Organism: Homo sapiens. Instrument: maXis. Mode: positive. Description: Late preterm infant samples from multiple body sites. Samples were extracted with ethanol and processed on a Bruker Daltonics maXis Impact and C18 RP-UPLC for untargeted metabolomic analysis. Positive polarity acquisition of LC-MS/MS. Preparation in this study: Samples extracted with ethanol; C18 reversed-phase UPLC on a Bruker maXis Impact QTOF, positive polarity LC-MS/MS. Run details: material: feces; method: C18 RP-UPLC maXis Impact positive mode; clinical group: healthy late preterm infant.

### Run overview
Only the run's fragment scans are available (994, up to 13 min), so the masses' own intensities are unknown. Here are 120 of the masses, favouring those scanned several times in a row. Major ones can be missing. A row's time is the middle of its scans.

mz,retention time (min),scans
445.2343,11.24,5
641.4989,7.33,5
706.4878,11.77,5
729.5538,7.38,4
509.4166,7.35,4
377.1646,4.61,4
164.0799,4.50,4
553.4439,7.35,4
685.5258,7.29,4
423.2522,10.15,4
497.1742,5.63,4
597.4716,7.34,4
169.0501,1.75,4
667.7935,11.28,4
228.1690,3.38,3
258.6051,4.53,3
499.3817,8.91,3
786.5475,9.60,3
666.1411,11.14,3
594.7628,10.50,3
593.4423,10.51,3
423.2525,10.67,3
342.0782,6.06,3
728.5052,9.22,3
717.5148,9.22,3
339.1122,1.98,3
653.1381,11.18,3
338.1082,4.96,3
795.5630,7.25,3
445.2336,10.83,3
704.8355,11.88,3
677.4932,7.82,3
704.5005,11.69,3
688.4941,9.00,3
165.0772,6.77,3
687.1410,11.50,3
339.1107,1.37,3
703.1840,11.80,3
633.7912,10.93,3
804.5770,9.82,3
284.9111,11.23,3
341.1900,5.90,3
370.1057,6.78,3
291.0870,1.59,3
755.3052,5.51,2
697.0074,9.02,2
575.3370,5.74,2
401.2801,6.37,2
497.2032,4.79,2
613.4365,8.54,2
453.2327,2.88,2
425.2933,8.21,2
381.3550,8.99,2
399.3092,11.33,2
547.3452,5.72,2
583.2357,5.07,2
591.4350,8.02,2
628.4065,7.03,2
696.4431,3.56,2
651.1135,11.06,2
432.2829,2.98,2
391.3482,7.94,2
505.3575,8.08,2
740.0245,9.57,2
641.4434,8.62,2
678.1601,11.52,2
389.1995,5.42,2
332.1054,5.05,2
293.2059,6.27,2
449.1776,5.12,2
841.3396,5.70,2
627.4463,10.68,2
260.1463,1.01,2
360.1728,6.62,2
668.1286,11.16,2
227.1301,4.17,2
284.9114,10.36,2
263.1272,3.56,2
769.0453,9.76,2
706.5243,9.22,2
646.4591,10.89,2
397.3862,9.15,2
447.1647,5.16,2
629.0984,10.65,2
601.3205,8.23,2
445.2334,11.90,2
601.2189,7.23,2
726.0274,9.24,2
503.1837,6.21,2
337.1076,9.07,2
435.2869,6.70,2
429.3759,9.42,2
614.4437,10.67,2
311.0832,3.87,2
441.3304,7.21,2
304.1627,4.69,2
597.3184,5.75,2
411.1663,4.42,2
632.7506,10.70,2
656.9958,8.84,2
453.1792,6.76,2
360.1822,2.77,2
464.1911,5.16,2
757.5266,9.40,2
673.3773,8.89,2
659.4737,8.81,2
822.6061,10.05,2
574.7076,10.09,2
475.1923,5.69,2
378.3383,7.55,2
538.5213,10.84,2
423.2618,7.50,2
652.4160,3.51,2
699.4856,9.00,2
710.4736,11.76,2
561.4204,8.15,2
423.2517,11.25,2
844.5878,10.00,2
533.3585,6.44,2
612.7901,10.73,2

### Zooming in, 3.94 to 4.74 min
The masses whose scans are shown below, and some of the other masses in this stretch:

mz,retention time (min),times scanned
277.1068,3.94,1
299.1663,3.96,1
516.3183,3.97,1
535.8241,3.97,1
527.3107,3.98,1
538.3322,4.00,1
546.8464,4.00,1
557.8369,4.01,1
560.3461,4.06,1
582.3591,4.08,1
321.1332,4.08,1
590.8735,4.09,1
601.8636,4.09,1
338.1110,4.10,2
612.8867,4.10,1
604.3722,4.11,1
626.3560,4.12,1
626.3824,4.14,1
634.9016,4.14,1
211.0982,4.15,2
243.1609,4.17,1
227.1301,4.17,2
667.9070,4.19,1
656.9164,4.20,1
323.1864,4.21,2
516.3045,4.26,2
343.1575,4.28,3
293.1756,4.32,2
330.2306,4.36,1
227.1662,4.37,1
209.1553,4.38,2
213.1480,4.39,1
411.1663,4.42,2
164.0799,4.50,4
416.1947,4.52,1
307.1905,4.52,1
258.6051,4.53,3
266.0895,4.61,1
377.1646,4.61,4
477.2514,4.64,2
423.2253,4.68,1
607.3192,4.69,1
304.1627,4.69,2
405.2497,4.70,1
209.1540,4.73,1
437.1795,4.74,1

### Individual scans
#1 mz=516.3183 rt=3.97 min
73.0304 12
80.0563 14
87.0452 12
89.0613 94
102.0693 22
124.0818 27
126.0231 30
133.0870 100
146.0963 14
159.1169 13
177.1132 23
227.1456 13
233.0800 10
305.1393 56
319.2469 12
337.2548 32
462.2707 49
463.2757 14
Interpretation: Best ion formula, uncertain: C26H46NO9+. This scan alone may not settle the call. Estimated probability 0.71.
Annotated peaks: 73.0304 = C3H5O2+; 87.0452 = C4H7O2+; 89.0613 = C4H9O2+; 133.0870 = C6H13O3+; 146.0963 = C10H12N+; 159.1169 = C12H15+; 177.1132 = C8H17O4+; 227.1456 = C16H19O+; 233.0800 = C13H13O4+; 337.2548 = C24H33O+; 462.2707 = C22H40NO9+ (loss of C4H6)

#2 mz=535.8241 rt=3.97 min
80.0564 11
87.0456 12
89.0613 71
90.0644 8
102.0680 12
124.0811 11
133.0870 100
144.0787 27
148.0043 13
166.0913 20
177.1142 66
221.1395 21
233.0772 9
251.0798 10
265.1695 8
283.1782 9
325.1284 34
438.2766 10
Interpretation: Fragments with one fitting formula: 89.0613 C4H9O2+, 87.0456 C4H7O2+. Commonly read as 89.0613 (polyethylene glycol unit), though other structures fit. No confident formula. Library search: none.

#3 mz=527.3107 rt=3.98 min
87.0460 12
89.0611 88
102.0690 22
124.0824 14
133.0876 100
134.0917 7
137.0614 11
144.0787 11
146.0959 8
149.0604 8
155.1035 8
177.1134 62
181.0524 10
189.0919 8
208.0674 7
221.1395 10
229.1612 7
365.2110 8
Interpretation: Best ion formula, uncertain: C24H47O12+. Estimated probability 0.54.
Annotated peaks: 87.0460 = C4H7O2+; 89.0611 = C4H9O2+; 133.0876 = C6H13O3+; 137.0614 = C8H9O2+; 149.0604 = C9H9O2+; 177.1134 = C8H17O4+; 181.0524 = C9H9O4+; 189.0919 = C12H13O2+; 221.1395 = C10H21O5+; 229.1612 = C16H21O+

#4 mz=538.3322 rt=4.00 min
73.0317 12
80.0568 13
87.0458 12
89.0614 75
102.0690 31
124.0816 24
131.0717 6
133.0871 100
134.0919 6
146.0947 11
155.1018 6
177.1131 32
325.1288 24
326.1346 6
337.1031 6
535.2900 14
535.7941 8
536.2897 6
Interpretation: Fragments with one fitting formula: 89.0614 C4H9O2+, 87.0458 C4H7O2+. Commonly read as 89.0614 (polyethylene glycol unit), though other structures fit. No confident formula. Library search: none.

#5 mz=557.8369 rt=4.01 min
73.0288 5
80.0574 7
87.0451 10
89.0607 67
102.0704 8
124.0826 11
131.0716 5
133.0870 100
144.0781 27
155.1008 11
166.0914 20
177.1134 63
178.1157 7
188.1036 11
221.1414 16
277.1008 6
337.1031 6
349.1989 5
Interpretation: Fragments with one fitting formula: 89.0607 C4H9O2+, 87.0451 C4H7O2+, 73.0288 C3H5O2+. Commonly read as 89.0607 (polyethylene glycol unit), though other structures fit. No confident formula. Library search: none.

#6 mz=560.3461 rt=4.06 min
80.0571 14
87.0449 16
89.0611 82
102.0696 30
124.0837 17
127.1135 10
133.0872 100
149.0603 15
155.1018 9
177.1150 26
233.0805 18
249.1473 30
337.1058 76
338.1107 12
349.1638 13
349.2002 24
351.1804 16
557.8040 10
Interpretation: Fragments with one fitting formula: 89.0611 C4H9O2+, 87.0449 C4H7O2+. Commonly read as 89.0611 (polyethylene glycol unit), though other structures fit. No confident formula. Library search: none.

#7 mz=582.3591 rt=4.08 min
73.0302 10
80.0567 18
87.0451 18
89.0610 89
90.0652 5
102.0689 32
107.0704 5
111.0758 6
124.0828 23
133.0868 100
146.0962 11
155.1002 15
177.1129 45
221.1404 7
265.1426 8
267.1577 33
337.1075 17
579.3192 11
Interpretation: Best ion formula, uncertain: C38H48NO4+. Another ion of the same compound would help confirm this. Estimated probability 0.54.
Annotated peaks: 73.0302 = C3H5O2+; 87.0451 = C4H7O2+; 107.0704 = C4H11O3+; 146.0962 = C10H12N+; 265.1426 = C15H21O4+; 267.1577 = C15H23O4+

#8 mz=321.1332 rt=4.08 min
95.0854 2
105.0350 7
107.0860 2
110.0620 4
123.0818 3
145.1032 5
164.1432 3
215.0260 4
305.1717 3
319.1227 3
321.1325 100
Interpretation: Best ion formula, uncertain: C17H21O6+. This scan alone may not settle the call. Estimated probability 0.73.
Annotated peaks: 95.0854 = C7H11+; 105.0350 = C7H5O+; 107.0860 = C8H11+; 123.0818 = C8H11O+; 145.1032 = C11H13+; 321.1325 = C17H21O6+ (precursor)

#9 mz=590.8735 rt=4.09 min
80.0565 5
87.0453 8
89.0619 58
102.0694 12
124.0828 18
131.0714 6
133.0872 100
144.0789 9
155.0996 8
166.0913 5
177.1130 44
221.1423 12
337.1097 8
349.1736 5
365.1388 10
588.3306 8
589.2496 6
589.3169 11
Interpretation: Fragments with one fitting formula: 89.0619 C4H9O2+, 87.0453 C4H7O2+. Commonly read as 89.0619 (polyethylene glycol unit), though other structures fit. No confident formula. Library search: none.

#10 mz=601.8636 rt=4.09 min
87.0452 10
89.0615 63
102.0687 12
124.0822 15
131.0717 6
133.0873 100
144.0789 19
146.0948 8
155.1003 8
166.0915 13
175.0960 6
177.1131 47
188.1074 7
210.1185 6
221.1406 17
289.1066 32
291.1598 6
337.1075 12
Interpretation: Fragments with one fitting formula: 89.0615 C4H9O2+, 87.0452 C4H7O2+. Commonly read as 89.0615 (polyethylene glycol unit), though other structures fit. No confident formula. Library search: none.

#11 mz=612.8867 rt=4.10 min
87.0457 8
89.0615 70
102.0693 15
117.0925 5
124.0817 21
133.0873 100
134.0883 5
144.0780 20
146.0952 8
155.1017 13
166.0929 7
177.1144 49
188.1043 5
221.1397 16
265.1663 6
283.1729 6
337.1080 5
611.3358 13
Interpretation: Fragments with one fitting formula: 89.0615 C4H9O2+, 87.0457 C4H7O2+. Commonly read as 89.0615 (polyethylene glycol unit), though other structures fit. No confident formula. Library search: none.

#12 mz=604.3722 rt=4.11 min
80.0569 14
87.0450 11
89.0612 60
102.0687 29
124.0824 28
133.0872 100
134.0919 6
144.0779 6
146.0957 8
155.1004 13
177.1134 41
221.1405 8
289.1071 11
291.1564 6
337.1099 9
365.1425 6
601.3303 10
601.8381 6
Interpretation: Fragments with one fitting formula: 89.0612 C4H9O2+, 87.0450 C4H7O2+. Commonly read as 89.0612 (polyethylene glycol unit), though other structures fit. No confident formula. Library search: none.

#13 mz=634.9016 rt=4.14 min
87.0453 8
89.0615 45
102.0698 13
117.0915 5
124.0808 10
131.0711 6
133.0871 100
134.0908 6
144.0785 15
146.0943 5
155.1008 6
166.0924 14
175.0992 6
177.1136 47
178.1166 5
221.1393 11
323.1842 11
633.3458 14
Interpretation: Fragments with one fitting formula: 89.0615 C4H9O2+, 87.0453 C4H7O2+. Commonly read as 89.0615 (polyethylene glycol unit), though other structures fit. No confident formula. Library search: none.

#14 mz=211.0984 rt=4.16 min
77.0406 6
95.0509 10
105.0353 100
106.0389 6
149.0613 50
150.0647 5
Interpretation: Likely 2-(2-Hydroxyethoxy)ethyl benzoate, O=C(OCCOCCO)c1ccccc1 (C11H14O4, [M+H]+). Estimated probability 0.75. Likely class: Benzene and substituted derivatives.
Annotated peaks: 77.0406 = C6H5+ phenyl; 95.0509 = C6H7O+; 105.0353 = C7H5O+ benzoyl; 149.0613 = C9H9O2+ (*CCOC(=O)c1ccccc1)
Possible structures for C11H14O4 [M+H]+ (probability): 2-(2-Hydroxyethoxy)ethyl benzoate, O=C(OCCOCCO)c1ccccc1 (0.75); not listed (0.25)

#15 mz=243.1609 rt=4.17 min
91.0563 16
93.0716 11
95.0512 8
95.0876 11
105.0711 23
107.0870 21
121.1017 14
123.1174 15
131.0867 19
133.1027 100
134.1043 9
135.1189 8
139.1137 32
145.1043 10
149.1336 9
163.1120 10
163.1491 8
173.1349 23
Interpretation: Best ion formula, uncertain: C13H23O4+. Estimated probability 0.50.
Annotated peaks: 91.0563 = C7H7+; 93.0716 = C7H9+; 95.0512 = C6H7O+; 95.0876 = C7H11+; 105.0711 = C8H9+; 107.0870 = C8H11+; 121.1017 = C9H13+; 123.1174 = C9H15+; 131.0867 = C10H11+; 133.1027 = C10H13+; 135.1189 = C10H15+; 139.1137 = C9H15O+; 149.1336 = C11H17+ (loss of C2H6O4); 163.1120 = C11H15O+; 163.1491 = C12H19+ (loss of CH4O4)

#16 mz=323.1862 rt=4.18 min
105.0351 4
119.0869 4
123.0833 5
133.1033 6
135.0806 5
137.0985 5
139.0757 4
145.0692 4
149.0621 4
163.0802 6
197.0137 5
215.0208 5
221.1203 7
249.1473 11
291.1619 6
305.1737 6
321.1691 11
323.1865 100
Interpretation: Best ion formula, uncertain: C18H27O5+. This scan alone may not settle the call. Estimated probability 0.75.
Annotated peaks: 105.0351 = C7H5O+; 119.0869 = C9H11+; 133.1033 = C10H13+; 135.0806 = C9H11O+; 137.0985 = C9H13O+; 139.0757 = C8H11O2+; 149.0621 = C9H9O2+; 221.1203 = C13H17O3+; 249.1473 = C15H21O3+ (loss of C3H6O2); 291.1619 = C17H23O4+ (loss of CH4O); 305.1737 = C18H25O4+ (loss of H2O); 323.1865 = C18H27O5+ (precursor)

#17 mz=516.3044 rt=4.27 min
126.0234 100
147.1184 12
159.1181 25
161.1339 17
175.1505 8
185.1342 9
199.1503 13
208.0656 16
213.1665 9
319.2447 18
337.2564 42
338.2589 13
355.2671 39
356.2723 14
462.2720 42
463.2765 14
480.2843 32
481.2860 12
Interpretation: Likely taurohyocholic acid, CC(CCC(=O)NCCS(=O)(=O)O)C1CCC2C3C(O)C(O)C4CC(O)CCC4(C)C3CCC12C (C26H45NO7S, [M+H]+). Estimated probability 0.74.
Annotated peaks: 126.0234 = C2H8NO3S+; 147.1184 = C11H15+; 159.1181 = C12H15+; 161.1339 = C12H17+; 185.1342 = C14H17+; 208.0656 = C7H14NO4S+ (*C(C)CCC(=O)NCCS(=O)(=O)O); 462.2720 = C26H40NO4S+ (loss of 3 H2O); 480.2843 = C26H42NO5S+ (loss of 2 H2O)
Possible structures for C26H45NO7S [M+H]+ (probability): taurohyocholic acid, CC(CCC(=O)NCCS(=O)(=O)O)C1CCC2C3C(O)C(O)C4CC(O)CCC4(C)C3CCC12C (0.74); not listed (0.26)

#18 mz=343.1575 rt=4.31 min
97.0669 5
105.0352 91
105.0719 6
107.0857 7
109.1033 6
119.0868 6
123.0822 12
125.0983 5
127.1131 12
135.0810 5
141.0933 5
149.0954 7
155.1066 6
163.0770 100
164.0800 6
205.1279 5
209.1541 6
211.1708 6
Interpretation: Tentatively Di(propylene glycol) dibenzoate, CC(COCC(C)OC(=O)c1ccccc1)OC(=O)c1ccccc1 or a related isomer (C20H22O5, [M+H]+). This scan alone may not settle the call. Estimated probability 0.63.
Annotated peaks: 97.0669 = C6H9O+; 105.0352 = C7H5O+; 105.0719 = C8H9+; 107.0857 = C8H11+; 109.1033 = C8H13+; 119.0868 = C9H11+; 123.0822 = C8H11O+; 125.0983 = C8H13O+; 127.1131 = C8H15O+; 135.0810 = C9H11O+; 141.0933 = C8H13O2+; 149.0954 = C10H13O+; 155.1066 = C9H15O2+; 163.0770 = C10H11O2+
Possible structures for C20H22O5 [M+H]+ (probability): Di(propylene glycol) dibenzoate, CC(COCC(C)OC(=O)c1ccccc1)OC(=O)c1ccccc1 (0.29); 3-(3-benzoyloxypropoxy)propyl benzoate, O=C(OCCCOCCCOC(=O)c1ccccc1)c1ccccc1 (0.14); 2-(2-benzoyloxypropoxy)propyl benzoate, CC(COC(=O)c1ccccc1)OCC(C)OC(=O)c1ccccc1 (0.11); 2-(1-benzoyloxypropan-2-yloxy)propyl benzoate, CC(COC(=O)c1ccccc1)OC(C)COC(=O)c1ccccc1 (0.05); not listed (0.41)

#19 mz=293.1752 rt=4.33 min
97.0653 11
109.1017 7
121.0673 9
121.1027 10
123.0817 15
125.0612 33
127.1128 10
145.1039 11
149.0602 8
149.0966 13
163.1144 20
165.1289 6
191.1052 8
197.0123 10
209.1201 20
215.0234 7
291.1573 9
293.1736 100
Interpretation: Best ion formula, uncertain: C17H25O4+. This scan alone may not settle the call. Estimated probability 0.76.
Annotated peaks: 97.0653 = C6H9O+; 109.1017 = C8H13+; 121.1027 = C9H13+; 123.0817 = C8H11O+; 125.0612 = C7H9O2+; 127.1128 = C8H15O+; 149.0602 = C9H9O2+; 149.0966 = C10H13O+; 165.1289 = C11H17O+; 191.1052 = C12H15O2+; 209.1201 = C12H17O3+ (loss of C5H8O); 293.1736 = C17H25O4+ (precursor)

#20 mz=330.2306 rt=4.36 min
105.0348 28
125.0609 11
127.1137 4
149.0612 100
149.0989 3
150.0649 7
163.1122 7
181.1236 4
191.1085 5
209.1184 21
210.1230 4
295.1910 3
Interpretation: C17H32NO5+; most likely C17H28O5 as [M+NH4]+. No structure assigned. This scan alone may not settle the call. Estimated probability 0.75.
Annotated peaks: 105.0348 = C7H5O+; 125.0609 = C7H9O2+; 127.1137 = C8H15O+; 149.0612 = C9H9O2+; 163.1122 = C11H15O+

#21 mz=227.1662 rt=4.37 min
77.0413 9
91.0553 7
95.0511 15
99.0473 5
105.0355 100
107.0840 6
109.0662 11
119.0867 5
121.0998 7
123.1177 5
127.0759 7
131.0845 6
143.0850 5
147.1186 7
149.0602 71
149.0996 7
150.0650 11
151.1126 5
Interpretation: Best ion formula, uncertain: C13H23O3+. Another ion of the same compound would help confirm this. Estimated probability 0.75.
Annotated peaks: 91.0553 = C7H7+; 95.0511 = C6H7O+; 105.0355 = C7H5O+; 109.0662 = C7H9O+; 119.0867 = C9H11+; 121.0998 = C9H13+; 123.1177 = C9H15+; 127.0759 = C7H11O2+; 131.0845 = C10H11+; 143.0850 = C11H11+; 147.1186 = C11H15+; 151.1126 = C10H15O+ (loss of C3H8O2)

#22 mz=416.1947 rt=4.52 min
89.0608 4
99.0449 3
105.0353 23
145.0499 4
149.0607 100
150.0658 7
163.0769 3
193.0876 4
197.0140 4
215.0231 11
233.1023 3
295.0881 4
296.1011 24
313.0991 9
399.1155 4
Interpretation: Best ion formula, uncertain: C19H30NO9+. Estimated probability 0.73.
Annotated peaks: 89.0608 = C4H9O2+; 105.0353 = C7H5O+; 149.0607 = C9H9O2+; 193.0876 = C11H13O3+; 296.1011 = C10H18NO9+

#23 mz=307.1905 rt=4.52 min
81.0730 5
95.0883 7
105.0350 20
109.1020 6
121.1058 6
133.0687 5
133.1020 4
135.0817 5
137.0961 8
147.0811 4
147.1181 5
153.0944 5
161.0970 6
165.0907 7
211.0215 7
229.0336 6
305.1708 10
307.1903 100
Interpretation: Best ion formula, uncertain: C18H27O4+. This scan alone may not settle the call. Estimated probability 0.82.
Annotated peaks: 105.0350 = C7H5O+; 109.1020 = C8H13+; 133.1020 = C10H13+; 135.0817 = C9H11O+; 137.0961 = C9H13O+; 147.0811 = C10H11O+; 147.1181 = C11H15+; 161.0970 = C11H13O+; 165.0907 = C10H13O2+; 307.1903 = C18H27O4+ (precursor)

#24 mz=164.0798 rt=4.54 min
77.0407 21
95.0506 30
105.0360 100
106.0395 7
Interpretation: Best ion formula, uncertain: C10H11O2+. What was isolated is the M+1 isotope of that ion.

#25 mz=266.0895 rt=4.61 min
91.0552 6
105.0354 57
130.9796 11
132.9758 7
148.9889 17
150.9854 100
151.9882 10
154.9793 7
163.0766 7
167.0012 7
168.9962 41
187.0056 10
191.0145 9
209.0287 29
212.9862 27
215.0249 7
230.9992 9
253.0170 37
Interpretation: No confident formula. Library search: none.

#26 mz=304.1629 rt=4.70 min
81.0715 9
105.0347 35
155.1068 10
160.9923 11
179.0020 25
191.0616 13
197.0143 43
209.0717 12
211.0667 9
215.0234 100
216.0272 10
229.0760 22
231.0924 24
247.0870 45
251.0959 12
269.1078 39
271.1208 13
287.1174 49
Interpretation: Fragments with one fitting formula: 81.0715 C6H9+. No confident formula. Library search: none.

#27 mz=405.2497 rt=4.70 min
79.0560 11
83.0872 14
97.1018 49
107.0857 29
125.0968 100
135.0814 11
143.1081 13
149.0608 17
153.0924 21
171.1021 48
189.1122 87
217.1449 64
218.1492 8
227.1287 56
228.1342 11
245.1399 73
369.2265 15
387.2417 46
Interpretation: Best ion formula, uncertain: C20H37O8+.
Annotated peaks: 79.0560 = C6H7+; 83.0872 = C6H11+; 97.1018 = C7H13+; 107.0857 = C8H11+; 125.0968 = C8H13O+; 135.0814 = C9H11O+; 143.1081 = C8H15O2+; 149.0608 = C9H9O2+; 153.0924 = C9H13O2+; 171.1021 = C9H15O3+; 189.1122 = C9H17O4+; 217.1449 = C11H21O4+; 227.1287 = C12H19O4+; 245.1399 = C12H21O5+; 369.2265 = C20H33O6+ (loss of 2 H2O); 387.2417 = C20H35O7+ (loss of H2O)

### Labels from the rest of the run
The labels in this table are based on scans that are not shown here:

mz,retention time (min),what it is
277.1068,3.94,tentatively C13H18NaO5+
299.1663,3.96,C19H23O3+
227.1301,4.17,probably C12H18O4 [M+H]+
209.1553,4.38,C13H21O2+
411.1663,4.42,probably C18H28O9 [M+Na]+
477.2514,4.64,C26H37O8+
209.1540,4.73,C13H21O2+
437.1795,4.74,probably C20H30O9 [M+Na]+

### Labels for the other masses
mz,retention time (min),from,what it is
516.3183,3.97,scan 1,"tentatively C26H46NO9+, in a PEG-type series, so probably a contaminant"
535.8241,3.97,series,"likely a PEG-type polymer or detergent, one of a series with steps of C2H4O"
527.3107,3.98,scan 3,tentatively C24H47O12+
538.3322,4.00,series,"likely a PEG-type polymer or detergent, one of a series with steps of C2H4O"
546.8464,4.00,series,"likely a PEG-type polymer or detergent, one of a series with steps of C2H4O"
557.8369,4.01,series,"likely a PEG-type polymer or detergent, one of a series with steps of C2H4O"
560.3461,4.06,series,"likely a PEG-type polymer or detergent, one of a series with steps of C2H4O"
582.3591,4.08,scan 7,"tentatively C38H48NO4+, in a PEG-type series, so probably a contaminant"
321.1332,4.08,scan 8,tentatively C17H21O6+
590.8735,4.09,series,"likely a PEG-type polymer or detergent, one of a series with steps of C2H4O"
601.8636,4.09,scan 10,unknown
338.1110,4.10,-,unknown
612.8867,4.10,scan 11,unknown
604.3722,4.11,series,"likely a PEG-type polymer or detergent, one of a series with steps of C2H4O"
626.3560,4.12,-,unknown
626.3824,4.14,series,"likely a PEG-type polymer or detergent, one of a series with steps of C2H4O"
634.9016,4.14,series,"likely a PEG-type polymer or detergent, one of a series with steps of C2H4O"
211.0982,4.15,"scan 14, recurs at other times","likely 2-(2-Hydroxyethoxy)ethyl benzoate, C11H14O4 [M+H]+, usually a lab contaminant (perhaps background, or a peak's tail)"
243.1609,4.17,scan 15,tentatively C13H23O4+
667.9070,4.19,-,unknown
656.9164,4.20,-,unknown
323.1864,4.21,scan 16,tentatively C18H27O5+
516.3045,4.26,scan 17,"likely taurohyocholic acid, C26H45NO7S [M+H]+"
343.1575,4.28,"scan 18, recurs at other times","tentatively Di(propylene glycol) dibenzoate or an isomer, C20H22O5 [M+H]+, usually a lab contaminant (perhaps background, or a peak's tail)"
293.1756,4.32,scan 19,tentatively C17H25O4+
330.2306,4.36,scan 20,probably C17H28O5 [M+NH4]+
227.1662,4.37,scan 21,tentatively C13H23O3+
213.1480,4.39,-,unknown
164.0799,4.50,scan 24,perhaps an isotope peak of C10H11O2+
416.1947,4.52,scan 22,tentatively C19H30NO9+
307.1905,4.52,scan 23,tentatively C18H27O4+
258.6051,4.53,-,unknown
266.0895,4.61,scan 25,unknown
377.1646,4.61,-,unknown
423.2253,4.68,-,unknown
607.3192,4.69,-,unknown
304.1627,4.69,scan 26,unknown
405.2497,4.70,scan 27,tentatively C20H37O8+